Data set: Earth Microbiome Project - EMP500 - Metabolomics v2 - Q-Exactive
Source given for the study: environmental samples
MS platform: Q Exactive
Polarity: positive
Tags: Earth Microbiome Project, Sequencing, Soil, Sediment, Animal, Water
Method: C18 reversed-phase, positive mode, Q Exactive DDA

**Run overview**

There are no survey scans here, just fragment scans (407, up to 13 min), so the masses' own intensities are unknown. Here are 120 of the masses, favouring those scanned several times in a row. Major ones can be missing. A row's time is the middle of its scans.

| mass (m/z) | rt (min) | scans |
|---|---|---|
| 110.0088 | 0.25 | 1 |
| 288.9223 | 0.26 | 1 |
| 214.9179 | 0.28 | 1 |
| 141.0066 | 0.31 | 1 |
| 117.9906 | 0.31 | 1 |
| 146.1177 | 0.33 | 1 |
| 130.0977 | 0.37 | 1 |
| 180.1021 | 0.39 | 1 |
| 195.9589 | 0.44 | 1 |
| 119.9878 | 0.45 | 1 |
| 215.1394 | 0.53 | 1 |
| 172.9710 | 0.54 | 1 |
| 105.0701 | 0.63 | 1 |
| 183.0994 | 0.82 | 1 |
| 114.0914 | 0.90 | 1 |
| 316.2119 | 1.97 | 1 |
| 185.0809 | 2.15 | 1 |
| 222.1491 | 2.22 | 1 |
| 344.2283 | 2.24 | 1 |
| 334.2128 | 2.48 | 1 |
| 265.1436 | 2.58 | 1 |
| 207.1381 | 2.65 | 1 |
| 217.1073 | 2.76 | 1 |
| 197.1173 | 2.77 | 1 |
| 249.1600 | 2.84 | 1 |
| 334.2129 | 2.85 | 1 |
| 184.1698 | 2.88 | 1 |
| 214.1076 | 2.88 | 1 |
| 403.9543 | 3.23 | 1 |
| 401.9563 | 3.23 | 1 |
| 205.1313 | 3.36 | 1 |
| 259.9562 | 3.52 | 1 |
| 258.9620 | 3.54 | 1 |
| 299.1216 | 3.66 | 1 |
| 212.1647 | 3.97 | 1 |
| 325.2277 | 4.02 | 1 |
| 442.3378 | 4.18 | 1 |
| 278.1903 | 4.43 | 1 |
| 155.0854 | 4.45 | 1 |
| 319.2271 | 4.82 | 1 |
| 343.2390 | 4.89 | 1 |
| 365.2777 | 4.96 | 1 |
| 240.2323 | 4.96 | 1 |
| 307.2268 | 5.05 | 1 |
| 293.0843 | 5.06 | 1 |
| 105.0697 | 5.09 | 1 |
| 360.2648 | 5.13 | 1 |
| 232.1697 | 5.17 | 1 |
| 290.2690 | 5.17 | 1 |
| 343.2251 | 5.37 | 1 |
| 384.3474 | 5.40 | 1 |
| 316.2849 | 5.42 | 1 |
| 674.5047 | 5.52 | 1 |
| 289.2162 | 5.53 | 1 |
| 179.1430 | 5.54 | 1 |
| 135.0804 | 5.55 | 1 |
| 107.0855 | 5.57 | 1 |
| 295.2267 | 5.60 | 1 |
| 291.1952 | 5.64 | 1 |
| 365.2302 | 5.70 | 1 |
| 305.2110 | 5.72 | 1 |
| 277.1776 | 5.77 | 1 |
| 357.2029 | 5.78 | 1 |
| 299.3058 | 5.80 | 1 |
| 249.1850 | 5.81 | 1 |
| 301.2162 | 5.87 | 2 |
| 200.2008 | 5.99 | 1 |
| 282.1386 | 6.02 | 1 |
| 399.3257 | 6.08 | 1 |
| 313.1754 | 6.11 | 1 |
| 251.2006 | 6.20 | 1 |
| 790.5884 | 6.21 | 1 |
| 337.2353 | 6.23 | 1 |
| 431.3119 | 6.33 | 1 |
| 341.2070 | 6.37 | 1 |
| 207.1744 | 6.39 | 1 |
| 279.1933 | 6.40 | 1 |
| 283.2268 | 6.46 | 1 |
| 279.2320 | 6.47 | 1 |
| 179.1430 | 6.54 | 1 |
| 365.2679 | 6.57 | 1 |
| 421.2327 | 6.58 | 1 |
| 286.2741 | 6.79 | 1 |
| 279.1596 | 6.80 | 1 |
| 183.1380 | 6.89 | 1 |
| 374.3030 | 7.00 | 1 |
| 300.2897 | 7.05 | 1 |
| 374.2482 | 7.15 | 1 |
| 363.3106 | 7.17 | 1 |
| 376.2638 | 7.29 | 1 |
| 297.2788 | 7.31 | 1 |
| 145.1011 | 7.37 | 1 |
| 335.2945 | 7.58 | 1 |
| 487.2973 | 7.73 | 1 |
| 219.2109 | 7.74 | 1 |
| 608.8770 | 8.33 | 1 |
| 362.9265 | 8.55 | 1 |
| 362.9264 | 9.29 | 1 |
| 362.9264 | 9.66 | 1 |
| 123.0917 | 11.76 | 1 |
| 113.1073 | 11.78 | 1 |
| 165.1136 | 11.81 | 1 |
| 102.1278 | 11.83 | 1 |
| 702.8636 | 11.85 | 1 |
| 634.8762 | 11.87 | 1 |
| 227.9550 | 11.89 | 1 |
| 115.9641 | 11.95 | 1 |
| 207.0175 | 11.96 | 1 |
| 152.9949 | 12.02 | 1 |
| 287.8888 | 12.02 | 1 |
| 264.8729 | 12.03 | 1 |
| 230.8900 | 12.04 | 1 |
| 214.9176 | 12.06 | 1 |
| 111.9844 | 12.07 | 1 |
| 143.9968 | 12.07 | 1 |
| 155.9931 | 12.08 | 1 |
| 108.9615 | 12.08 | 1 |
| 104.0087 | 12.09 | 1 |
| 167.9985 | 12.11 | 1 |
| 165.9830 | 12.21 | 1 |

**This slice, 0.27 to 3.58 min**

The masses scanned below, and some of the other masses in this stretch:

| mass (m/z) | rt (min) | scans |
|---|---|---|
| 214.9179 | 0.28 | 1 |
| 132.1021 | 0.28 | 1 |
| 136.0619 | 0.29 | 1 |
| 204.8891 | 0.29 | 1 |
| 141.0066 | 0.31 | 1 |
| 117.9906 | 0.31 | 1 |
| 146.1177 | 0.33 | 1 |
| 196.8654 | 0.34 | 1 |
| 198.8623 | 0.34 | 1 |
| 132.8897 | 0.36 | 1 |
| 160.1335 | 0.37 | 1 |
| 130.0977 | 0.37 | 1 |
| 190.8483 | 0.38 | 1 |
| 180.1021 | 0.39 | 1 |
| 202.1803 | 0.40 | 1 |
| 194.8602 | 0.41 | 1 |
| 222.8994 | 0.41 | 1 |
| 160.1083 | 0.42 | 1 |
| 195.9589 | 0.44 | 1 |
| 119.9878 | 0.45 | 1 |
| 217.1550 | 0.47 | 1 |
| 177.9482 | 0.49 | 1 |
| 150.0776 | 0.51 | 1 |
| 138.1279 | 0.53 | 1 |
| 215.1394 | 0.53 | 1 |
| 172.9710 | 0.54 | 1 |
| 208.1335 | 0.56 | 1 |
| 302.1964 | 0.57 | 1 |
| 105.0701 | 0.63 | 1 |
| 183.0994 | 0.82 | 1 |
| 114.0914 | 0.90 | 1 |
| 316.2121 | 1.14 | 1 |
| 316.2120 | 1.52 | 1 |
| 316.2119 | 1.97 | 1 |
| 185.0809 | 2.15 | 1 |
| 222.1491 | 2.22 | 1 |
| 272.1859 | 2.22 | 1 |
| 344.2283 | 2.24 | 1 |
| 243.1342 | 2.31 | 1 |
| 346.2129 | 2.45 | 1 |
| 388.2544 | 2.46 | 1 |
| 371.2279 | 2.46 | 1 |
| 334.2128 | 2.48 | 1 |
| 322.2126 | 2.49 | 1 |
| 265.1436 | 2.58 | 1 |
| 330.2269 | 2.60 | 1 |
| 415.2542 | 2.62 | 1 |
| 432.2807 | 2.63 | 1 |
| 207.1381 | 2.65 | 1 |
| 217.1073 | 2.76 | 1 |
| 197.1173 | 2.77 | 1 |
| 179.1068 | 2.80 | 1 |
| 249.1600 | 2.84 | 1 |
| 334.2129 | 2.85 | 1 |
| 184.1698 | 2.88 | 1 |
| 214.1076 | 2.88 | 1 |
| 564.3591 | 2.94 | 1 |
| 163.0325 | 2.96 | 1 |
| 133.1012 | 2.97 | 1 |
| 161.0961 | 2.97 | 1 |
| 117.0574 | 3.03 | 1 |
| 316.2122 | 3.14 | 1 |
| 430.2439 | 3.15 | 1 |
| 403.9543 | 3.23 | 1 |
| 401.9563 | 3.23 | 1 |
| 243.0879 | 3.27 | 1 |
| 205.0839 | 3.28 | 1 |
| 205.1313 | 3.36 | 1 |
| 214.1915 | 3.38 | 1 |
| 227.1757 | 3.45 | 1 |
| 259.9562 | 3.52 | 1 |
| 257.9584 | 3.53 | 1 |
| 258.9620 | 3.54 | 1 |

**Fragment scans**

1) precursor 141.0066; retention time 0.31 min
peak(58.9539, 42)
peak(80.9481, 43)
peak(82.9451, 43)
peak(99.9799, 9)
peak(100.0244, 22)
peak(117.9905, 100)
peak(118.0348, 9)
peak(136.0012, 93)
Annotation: Reads as magnesium adduct ion (MgC4H6N2Cl+).

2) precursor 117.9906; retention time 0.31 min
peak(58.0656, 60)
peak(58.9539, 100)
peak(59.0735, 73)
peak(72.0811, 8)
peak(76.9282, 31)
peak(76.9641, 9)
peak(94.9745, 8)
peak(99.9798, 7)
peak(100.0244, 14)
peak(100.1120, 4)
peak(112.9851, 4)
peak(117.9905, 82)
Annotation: Reads as magnesium adduct ion (MgC2H5NOCl+).

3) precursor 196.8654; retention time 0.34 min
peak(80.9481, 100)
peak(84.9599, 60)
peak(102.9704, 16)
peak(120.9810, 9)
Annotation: Likely inorganic or metal-containing ion.

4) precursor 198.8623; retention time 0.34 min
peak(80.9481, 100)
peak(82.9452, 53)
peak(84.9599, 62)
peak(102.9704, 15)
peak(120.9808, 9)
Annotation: Likely inorganic or metal-containing ion.

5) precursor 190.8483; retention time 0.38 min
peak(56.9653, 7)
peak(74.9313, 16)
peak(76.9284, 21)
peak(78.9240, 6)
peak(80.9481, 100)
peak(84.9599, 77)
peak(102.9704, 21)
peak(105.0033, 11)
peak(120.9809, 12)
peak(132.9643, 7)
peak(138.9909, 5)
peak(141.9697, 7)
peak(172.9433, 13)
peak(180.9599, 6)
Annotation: Likely inorganic or metal-containing ion.

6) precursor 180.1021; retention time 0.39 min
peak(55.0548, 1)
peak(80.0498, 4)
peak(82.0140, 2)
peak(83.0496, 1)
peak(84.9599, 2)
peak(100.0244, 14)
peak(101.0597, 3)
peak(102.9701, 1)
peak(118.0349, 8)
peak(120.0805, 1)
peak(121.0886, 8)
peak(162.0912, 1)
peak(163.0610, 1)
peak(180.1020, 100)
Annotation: Ion formula C10H14NO2+; adduct and structure open. A better scan would help confirm this.

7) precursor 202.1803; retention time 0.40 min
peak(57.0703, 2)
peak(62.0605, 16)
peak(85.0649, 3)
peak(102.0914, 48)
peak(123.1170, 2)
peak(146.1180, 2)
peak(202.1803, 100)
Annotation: Likely 4-Hydroxy-1-(2-hydroxyethyl)-2,2,6,6-tetramethylpiperidine, CC1(C)CC(O)CC(C)(C)N1CCO (C11H23NO2, [M+H]+). Class: Piperidines.
Ranked candidates for C11H23NO2 [M+H]+:
  4-Hydroxy-1-(2-hydroxyethyl)-2,2,6,6-tetramethylpiperidine, CC1(C)CC(O)CC(C)(C)N1CCO: 78%
  1-(2-hydroxyethyl)-2,2,5,6-tetramethylpiperidin-4-ol, CC1C(O)CC(C)(C)N(CCO)C1C: 4%
  1-(2-hydroxyethyl)-2,2,5,5-tetramethylpiperidin-4-ol, CC1(C)CN(CCO)C(C)(C)CC1O: 4%
  not listed: 14%

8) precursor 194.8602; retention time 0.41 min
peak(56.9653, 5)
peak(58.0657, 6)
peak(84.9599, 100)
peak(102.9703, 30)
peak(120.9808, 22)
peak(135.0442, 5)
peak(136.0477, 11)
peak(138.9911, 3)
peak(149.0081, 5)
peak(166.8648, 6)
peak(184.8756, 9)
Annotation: Likely inorganic or metal-containing ion.

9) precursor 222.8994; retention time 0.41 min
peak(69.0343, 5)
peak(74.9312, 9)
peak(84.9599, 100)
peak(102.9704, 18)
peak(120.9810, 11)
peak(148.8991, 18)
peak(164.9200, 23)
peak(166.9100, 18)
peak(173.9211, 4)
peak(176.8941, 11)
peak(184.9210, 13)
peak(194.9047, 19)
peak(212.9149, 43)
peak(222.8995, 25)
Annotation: Likely inorganic or metal-containing ion.

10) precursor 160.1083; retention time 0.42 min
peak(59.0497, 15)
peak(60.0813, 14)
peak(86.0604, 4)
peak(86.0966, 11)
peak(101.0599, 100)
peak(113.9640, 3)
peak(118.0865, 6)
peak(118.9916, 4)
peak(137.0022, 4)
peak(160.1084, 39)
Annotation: Likely formula C6H13N3O2 ([M+H]+, ion C6H14N3O2+). Class: Carboxylic acids and derivatives.
Ranked candidates for C6H13N3O2 [M+H]+:
  Guanidinobutyric acid methyl ester, COC(=O)CCCNC(=N)N: 47%
  not listed: 53%

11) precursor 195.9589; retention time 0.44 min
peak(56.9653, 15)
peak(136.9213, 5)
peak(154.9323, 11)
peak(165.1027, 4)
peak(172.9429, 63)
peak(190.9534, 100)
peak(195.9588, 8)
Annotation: Likely inorganic or metal-containing ion.

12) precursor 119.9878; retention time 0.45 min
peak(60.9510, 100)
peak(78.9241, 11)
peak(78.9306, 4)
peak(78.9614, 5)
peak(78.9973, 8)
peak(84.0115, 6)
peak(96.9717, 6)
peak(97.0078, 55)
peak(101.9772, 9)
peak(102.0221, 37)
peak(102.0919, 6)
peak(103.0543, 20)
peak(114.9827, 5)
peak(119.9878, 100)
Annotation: Likely inorganic or metal-containing ion.

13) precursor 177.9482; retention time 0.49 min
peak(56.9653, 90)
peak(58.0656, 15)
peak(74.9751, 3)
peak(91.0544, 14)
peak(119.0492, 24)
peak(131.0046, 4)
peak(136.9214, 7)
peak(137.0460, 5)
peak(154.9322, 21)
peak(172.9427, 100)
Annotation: Likely inorganic or metal-containing ion.

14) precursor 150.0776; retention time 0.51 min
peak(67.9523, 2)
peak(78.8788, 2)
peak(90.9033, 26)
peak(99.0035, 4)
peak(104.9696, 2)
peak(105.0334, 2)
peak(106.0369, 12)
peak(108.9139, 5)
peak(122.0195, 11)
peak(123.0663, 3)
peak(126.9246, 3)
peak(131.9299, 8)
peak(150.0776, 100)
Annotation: Ion formula probably C6H8N5+. A better scan would help confirm this.

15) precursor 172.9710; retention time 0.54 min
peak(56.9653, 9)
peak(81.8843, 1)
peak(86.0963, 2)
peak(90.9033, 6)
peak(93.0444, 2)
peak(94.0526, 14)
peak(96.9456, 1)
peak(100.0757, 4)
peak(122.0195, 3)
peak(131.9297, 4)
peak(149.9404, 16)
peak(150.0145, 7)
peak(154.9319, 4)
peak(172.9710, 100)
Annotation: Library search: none. Formula: undetermined.

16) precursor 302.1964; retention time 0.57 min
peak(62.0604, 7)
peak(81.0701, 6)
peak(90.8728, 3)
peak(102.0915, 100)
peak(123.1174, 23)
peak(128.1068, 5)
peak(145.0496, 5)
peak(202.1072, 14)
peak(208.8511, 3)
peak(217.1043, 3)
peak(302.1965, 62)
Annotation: [M+H]+ of C15H27NO5; a weak lead is CC1(C)CC(OC(=O)CCC(=O)O)CC(C)(C)N1CCO or something close to it.

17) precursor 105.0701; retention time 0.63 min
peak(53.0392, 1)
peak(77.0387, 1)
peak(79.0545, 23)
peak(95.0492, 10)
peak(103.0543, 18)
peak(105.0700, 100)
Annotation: Ion formula C8H9+; adduct and structure open.

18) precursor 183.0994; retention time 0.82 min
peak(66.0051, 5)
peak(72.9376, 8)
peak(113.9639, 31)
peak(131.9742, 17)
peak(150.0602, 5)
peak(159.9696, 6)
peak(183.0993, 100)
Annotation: Likely inorganic or metal-containing ion.

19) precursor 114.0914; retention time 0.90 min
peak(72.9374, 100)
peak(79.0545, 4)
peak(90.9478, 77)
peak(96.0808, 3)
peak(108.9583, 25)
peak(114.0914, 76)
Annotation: Ion formula probably C6H12NO+. Some main peaks are unassigned, so the spectrum may be mixed.

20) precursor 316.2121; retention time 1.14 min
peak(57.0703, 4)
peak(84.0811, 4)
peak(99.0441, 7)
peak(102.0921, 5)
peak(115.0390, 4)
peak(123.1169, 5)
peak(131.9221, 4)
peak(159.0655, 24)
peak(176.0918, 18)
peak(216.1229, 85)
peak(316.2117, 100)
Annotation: Tentatively COC(=O)CCC(=O)OCCN1C(C)(C)CC(O)CC1(C)C (C16H29NO5, [M+H]+).
Ranked candidates for C16H29NO5 [M+H]+:
  COC(=O)CCC(=O)OCCN1C(C)(C)CC(O)CC1(C)C: 65%
  C=C(CC(=O)OC)OOCCN1C(C)(C)CC(O)CC1(C)C: 6%
  COC(=O)CCC(=O)OCCN1C(C)(C)CCC(O)C1(C)C: 3%
  not listed: 26%

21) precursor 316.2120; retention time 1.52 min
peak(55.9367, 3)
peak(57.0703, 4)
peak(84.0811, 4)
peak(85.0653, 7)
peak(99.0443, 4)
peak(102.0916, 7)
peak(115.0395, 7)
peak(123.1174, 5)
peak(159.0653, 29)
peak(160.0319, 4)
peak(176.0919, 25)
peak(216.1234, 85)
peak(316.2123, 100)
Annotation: Tentatively COC(=O)CCC(=O)OCCN1C(C)(C)CC(O)CC1(C)C (C16H29NO5, [M+H]+).
Ranked candidates for C16H29NO5 [M+H]+:
  COC(=O)CCC(=O)OCCN1C(C)(C)CC(O)CC1(C)C: 65%
  C=C(CC(=O)OC)OOCCN1C(C)(C)CC(O)CC1(C)C: 6%
  COC(=O)CCC(=O)OCCN1C(C)(C)CCC(O)C1(C)C: 3%
  not listed: 26%

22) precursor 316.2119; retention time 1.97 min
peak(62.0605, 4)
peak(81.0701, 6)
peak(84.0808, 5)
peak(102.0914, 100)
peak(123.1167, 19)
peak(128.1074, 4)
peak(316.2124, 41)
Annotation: Likely formula C16H29NO5 ([M+H]+, ion C16H30NO5+). Class: Fatty Acyls.
Ranked candidates for C16H29NO5 [M+H]+:
  COC(=O)CCC(=O)OCCN1C(C)(C)CC(O)CC1(C)C: 11%
  CC1(C)CC(OC(=O)CCCC(=O)O)CC(C)(C)N1CCO (in silico): 3%
  COC(=O)CCC(=O)OC1CC(C)(C)N(CCO)C(C)(C)C1 (in silico): 3%
  not listed: 83%

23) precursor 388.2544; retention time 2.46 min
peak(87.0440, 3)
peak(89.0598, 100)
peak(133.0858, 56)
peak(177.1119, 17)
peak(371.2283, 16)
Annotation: Likely Octaethylene glycol, OCCOCCOCCOCCOCCOCCOCCOCCO (C16H34O9, [M+NH4]+). Class: Organooxygen compounds.
Ranked candidates for C16H34O9 [M+NH4]+:
  Octaethylene glycol, OCCOCCOCCOCCOCCOCCOCCOCCO: 90%
  not listed: 10%

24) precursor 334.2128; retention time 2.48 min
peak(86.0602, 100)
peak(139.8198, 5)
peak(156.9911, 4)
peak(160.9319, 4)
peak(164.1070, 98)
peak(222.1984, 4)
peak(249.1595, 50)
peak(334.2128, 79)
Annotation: Likely formula C18H27N3O3 ([M+H]+, ion C18H28N3O3+).

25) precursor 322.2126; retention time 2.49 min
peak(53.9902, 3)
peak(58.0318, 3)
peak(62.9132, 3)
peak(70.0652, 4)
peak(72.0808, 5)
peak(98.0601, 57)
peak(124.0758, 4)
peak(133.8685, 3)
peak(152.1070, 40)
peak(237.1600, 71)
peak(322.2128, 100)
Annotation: Likely formula C17H27N3O3 ([M+H]+, ion C17H28N3O3+).

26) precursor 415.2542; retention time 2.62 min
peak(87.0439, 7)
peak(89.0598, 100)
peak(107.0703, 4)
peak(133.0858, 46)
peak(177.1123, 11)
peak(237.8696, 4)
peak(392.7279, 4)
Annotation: [M+H]+ of C18H38O10: Nonaethylene glycol, OCCOCCOCCOCCOCCOCCOCCOCCOCCO.
Ranked candidates for C18H38O10 [M+H]+:
  Nonaethylene glycol, OCCOCCOCCOCCOCCOCCOCCOCCOCCO: 92%
  not listed: 8%

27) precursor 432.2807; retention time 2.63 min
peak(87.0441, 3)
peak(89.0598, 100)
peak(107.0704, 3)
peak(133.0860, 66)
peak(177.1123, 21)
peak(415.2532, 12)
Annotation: Comes out with scan 26, and together they fit one molecule, C18H38O10, as [M+H]+ there and [M+NH4]+ here. Likely Nonaethylene glycol, OCCOCCOCCOCCOCCOCCOCCOCCOCCO (C18H38O10, [M+NH4]+).
Ranked candidates for C18H38O10 [M+NH4]+:
  Nonaethylene glycol, OCCOCCOCCOCCOCCOCCOCCOCCOCCO: 88%
  not listed: 12%

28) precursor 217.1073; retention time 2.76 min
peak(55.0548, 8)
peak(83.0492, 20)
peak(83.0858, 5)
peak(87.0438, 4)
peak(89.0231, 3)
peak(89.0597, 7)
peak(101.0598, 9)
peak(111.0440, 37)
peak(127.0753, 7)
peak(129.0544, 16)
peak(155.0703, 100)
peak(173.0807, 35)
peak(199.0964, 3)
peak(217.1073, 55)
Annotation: Tentatively Lactone G (AA-DEG), O=C1CCCCC(=O)OCCOCCO1 (C10H16O5, [M+H]+).
Ranked candidates for C10H16O5 [M+H]+:
  Lactone G (AA-DEG), O=C1CCCCC(=O)OCCOCCO1: 62%
  not listed: 38%

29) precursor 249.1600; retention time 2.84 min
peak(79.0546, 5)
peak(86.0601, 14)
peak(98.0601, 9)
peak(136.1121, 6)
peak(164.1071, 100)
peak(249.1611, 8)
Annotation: Likely formula C14H20N2O2 ([M+H]+, ion C14H21N2O2+).

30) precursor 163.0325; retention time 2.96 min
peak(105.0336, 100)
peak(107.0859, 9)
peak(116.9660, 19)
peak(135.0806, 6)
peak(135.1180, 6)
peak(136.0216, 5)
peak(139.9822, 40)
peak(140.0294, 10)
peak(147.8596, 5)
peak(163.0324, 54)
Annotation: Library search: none. Formula: undetermined.

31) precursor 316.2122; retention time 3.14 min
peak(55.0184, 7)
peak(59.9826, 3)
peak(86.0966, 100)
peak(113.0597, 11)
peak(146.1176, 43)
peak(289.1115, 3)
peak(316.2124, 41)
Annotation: Likely formula C16H29NO5 ([M+H]+, ion C16H30NO5+). A better scan would help confirm this.
Ranked candidates for C16H29NO5 [M+H]+:
  CC(C)CC(NC(=O)CCCCCCCCC(=O)O)C(=O)O (in silico): 8%
  CCC(C)C(NC(=O)CCCCCCCCC(=O)O)C(=O)O (in silico): 4%
  not listed: 88%

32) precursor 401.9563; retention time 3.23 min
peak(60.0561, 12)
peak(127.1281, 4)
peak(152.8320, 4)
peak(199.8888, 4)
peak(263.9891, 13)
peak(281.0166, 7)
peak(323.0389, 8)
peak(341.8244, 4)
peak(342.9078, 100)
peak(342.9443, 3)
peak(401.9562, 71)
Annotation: Tentatively N-methyldibromoisophakellin, Cn1c(Br)c(Br)c2c1C(=O)N1CCCC13N=C(N)NC23 (C12H13Br2N5O, [M+H]+). Class: Carboxylic acids and derivatives.
Ranked candidates for C12H13Br2N5O [M+H]+:
  N-methyldibromoisophakellin, Cn1c(Br)c(Br)c2c1C(=O)N1CCCC13N=C(N)NC23: 53%
  not listed: 47%

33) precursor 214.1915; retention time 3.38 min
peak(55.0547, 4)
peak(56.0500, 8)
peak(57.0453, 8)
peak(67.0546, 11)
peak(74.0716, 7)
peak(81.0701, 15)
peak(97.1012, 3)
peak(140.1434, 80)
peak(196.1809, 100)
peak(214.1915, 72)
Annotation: Likely formula C11H23N3O ([M+H]+, ion C11H24N3O+). Class: Organonitrogen compounds.

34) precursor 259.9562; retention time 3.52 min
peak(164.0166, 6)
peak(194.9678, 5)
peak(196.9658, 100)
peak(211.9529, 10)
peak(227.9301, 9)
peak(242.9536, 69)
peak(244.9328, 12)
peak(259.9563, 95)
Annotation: Likely inorganic or metal-containing ion.

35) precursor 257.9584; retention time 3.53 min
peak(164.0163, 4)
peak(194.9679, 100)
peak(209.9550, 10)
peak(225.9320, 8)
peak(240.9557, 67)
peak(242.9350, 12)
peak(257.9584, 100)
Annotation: Likely formula C9H8BrNOS ([M+H]+, ion C9H9BrNOS+).
Ranked candidates for C9H8BrNOS [M+H]+:
  7-bromo-3-methylsulfinyl-1H-indole, CS(=O)c1c[nH]c2c(Br)cccc12: 7%
  5-bromo-3-methylsulfinyl-1H-indole, CS(=O)c1c[nH]c2ccc(Br)cc12: 4%
  4-bromo-3-methylsulfinyl-1H-indole, CS(=O)c1c[nH]c2cccc(Br)c12: 4%
  6-bromo-3-methylsulfinyl-1H-indole, CS(=O)c1c[nH]c2cc(Br)ccc12: 3%
  not listed: 82%

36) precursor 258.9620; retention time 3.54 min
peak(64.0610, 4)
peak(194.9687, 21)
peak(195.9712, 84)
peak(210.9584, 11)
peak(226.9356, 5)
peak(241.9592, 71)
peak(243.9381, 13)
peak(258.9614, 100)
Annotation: Ion formula probably C9H9BrNOS+. The selected precursor is its M+1 isotope peak.

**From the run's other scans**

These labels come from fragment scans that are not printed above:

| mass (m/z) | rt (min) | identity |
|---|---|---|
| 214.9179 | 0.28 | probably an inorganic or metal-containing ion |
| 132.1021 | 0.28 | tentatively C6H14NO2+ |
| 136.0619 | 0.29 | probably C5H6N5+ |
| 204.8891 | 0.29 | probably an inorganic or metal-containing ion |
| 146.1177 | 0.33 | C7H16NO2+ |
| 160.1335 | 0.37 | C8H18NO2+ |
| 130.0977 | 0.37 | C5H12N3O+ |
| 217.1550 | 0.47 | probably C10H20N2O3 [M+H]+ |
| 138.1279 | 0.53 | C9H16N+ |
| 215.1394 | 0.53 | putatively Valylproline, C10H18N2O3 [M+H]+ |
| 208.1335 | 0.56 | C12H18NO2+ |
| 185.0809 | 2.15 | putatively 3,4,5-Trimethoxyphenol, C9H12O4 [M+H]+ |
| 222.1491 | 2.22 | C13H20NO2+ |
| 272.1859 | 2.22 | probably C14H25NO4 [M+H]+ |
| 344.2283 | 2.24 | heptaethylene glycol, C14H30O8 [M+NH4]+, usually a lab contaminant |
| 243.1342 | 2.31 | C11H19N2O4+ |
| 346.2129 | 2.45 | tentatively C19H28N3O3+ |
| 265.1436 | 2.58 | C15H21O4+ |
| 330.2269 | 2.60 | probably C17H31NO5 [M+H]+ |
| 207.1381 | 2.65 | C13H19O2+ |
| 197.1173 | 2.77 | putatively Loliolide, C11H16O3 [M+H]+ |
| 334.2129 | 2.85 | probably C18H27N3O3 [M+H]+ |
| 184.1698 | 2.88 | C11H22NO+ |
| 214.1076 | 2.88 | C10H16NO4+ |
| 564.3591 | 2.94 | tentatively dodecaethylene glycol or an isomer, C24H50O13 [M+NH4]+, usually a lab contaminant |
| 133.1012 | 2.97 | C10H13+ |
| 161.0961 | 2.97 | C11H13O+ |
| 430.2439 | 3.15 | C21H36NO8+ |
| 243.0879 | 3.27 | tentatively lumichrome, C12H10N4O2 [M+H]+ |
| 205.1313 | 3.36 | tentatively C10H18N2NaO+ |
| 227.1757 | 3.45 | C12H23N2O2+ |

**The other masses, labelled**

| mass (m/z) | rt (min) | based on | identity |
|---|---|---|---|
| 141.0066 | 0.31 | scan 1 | probably a magnesium adduct ion |
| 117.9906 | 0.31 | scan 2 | probably a magnesium adduct ion |
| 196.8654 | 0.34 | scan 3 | probably an inorganic or metal-containing ion |
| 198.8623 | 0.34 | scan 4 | probably an inorganic or metal-containing ion |
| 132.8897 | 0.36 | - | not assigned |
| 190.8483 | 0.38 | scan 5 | probably an inorganic or metal-containing ion |
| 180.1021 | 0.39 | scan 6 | probably C10H14NO2+ |
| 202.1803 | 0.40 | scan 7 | likely 4-Hydroxy-1-(2-hydroxyethyl)-2,2,6,6-tetramethylpiperidine, C11H23NO2 [M+H]+, usually a lab contaminant |
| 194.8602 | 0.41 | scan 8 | probably an inorganic or metal-containing ion |
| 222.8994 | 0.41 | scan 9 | probably an inorganic or metal-containing ion |
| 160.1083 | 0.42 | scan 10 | probably C6H13N3O2 [M+H]+ |
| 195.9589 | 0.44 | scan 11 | probably an inorganic or metal-containing ion |
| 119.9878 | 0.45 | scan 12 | probably an inorganic or metal-containing ion |
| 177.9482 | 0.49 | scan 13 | probably an inorganic or metal-containing ion |
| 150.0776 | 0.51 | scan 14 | tentatively C6H8N5+ |
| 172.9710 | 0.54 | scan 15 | not assigned |
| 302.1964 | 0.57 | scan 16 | tentatively CC1(C)CC(OC(=O)CCC(=O)O)CC(C)(C)N1CCO or an isomer, C15H27NO5 [M+H]+, usually a lab contaminant |
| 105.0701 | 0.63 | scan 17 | probably C8H9+ |
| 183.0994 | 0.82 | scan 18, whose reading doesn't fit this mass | not assigned |
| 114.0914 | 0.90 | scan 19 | tentatively C6H12NO+ (the spectrum may be mixed) |
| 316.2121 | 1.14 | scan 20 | tentatively COC(=O)CCC(=O)OCCN1C(C)(C)CC(O)CC1(C)C, C16H29NO5 [M+H]+, usually a lab contaminant |
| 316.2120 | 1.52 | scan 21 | tentatively COC(=O)CCC(=O)OCCN1C(C)(C)CC(O)CC1(C)C, C16H29NO5 [M+H]+, usually a lab contaminant |
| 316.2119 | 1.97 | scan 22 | probably C16H29NO5 [M+H]+ |
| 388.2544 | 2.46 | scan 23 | likely Octaethylene glycol, C16H34O9 [M+NH4]+, usually a lab contaminant |
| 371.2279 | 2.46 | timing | probably [M+H]+ of the molecule that gives 388.2544 (likely Octaethylene glycol), usually a lab contaminant |
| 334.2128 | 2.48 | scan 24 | probably C18H27N3O3 [M+H]+ |
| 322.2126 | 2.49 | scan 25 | probably C17H27N3O3 [M+H]+ |
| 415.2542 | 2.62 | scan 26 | Nonaethylene glycol, C18H38O10 [M+H]+, usually a lab contaminant |
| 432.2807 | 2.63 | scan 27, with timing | probably [M+NH4]+ of the molecule that gives 415.2542 (Nonaethylene glycol), usually a lab contaminant |
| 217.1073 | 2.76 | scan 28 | tentatively Lactone G (AA-DEG), C10H16O5 [M+H]+, usually a lab contaminant |
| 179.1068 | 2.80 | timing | probably [M+H-H2O]+ of the molecule that gives 197.1173 (putatively Loliolide) |
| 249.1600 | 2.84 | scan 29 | probably C14H20N2O2 [M+H]+ |
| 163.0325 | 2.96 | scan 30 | not assigned |
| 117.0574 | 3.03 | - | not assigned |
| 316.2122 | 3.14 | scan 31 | probably C16H29NO5 [M+H]+ |
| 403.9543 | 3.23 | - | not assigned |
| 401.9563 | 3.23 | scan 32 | tentatively N-methyldibromoisophakellin, C12H13Br2N5O [M+H]+ |
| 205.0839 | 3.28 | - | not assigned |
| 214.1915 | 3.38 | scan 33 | probably C11H23N3O [M+H]+ |
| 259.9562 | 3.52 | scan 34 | probably an inorganic or metal-containing ion |
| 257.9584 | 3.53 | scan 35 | probably C9H8BrNOS [M+H]+ |
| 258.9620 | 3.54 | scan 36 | perhaps an isotope peak of C9H9BrNOS+ |

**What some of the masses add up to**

- At 2.46 min, 2 masses probably come from one molecule, likely Octaethylene glycol (C16H34O9), usually a lab contaminant: 388.2544 [M+NH4]+ and 371.2279 [M+H]+.
- At 2.62 min, 2 masses probably come from one molecule, Nonaethylene glycol (C18H38O10), usually a lab contaminant: 415.2542 [M+H]+ and 432.2807 [M+NH4]+.
- At 2.77 min, 2 masses probably come from one molecule, putatively Loliolide (C11H16O3): 197.1173 [M+H]+ and 179.1068 [M+H-H2O]+.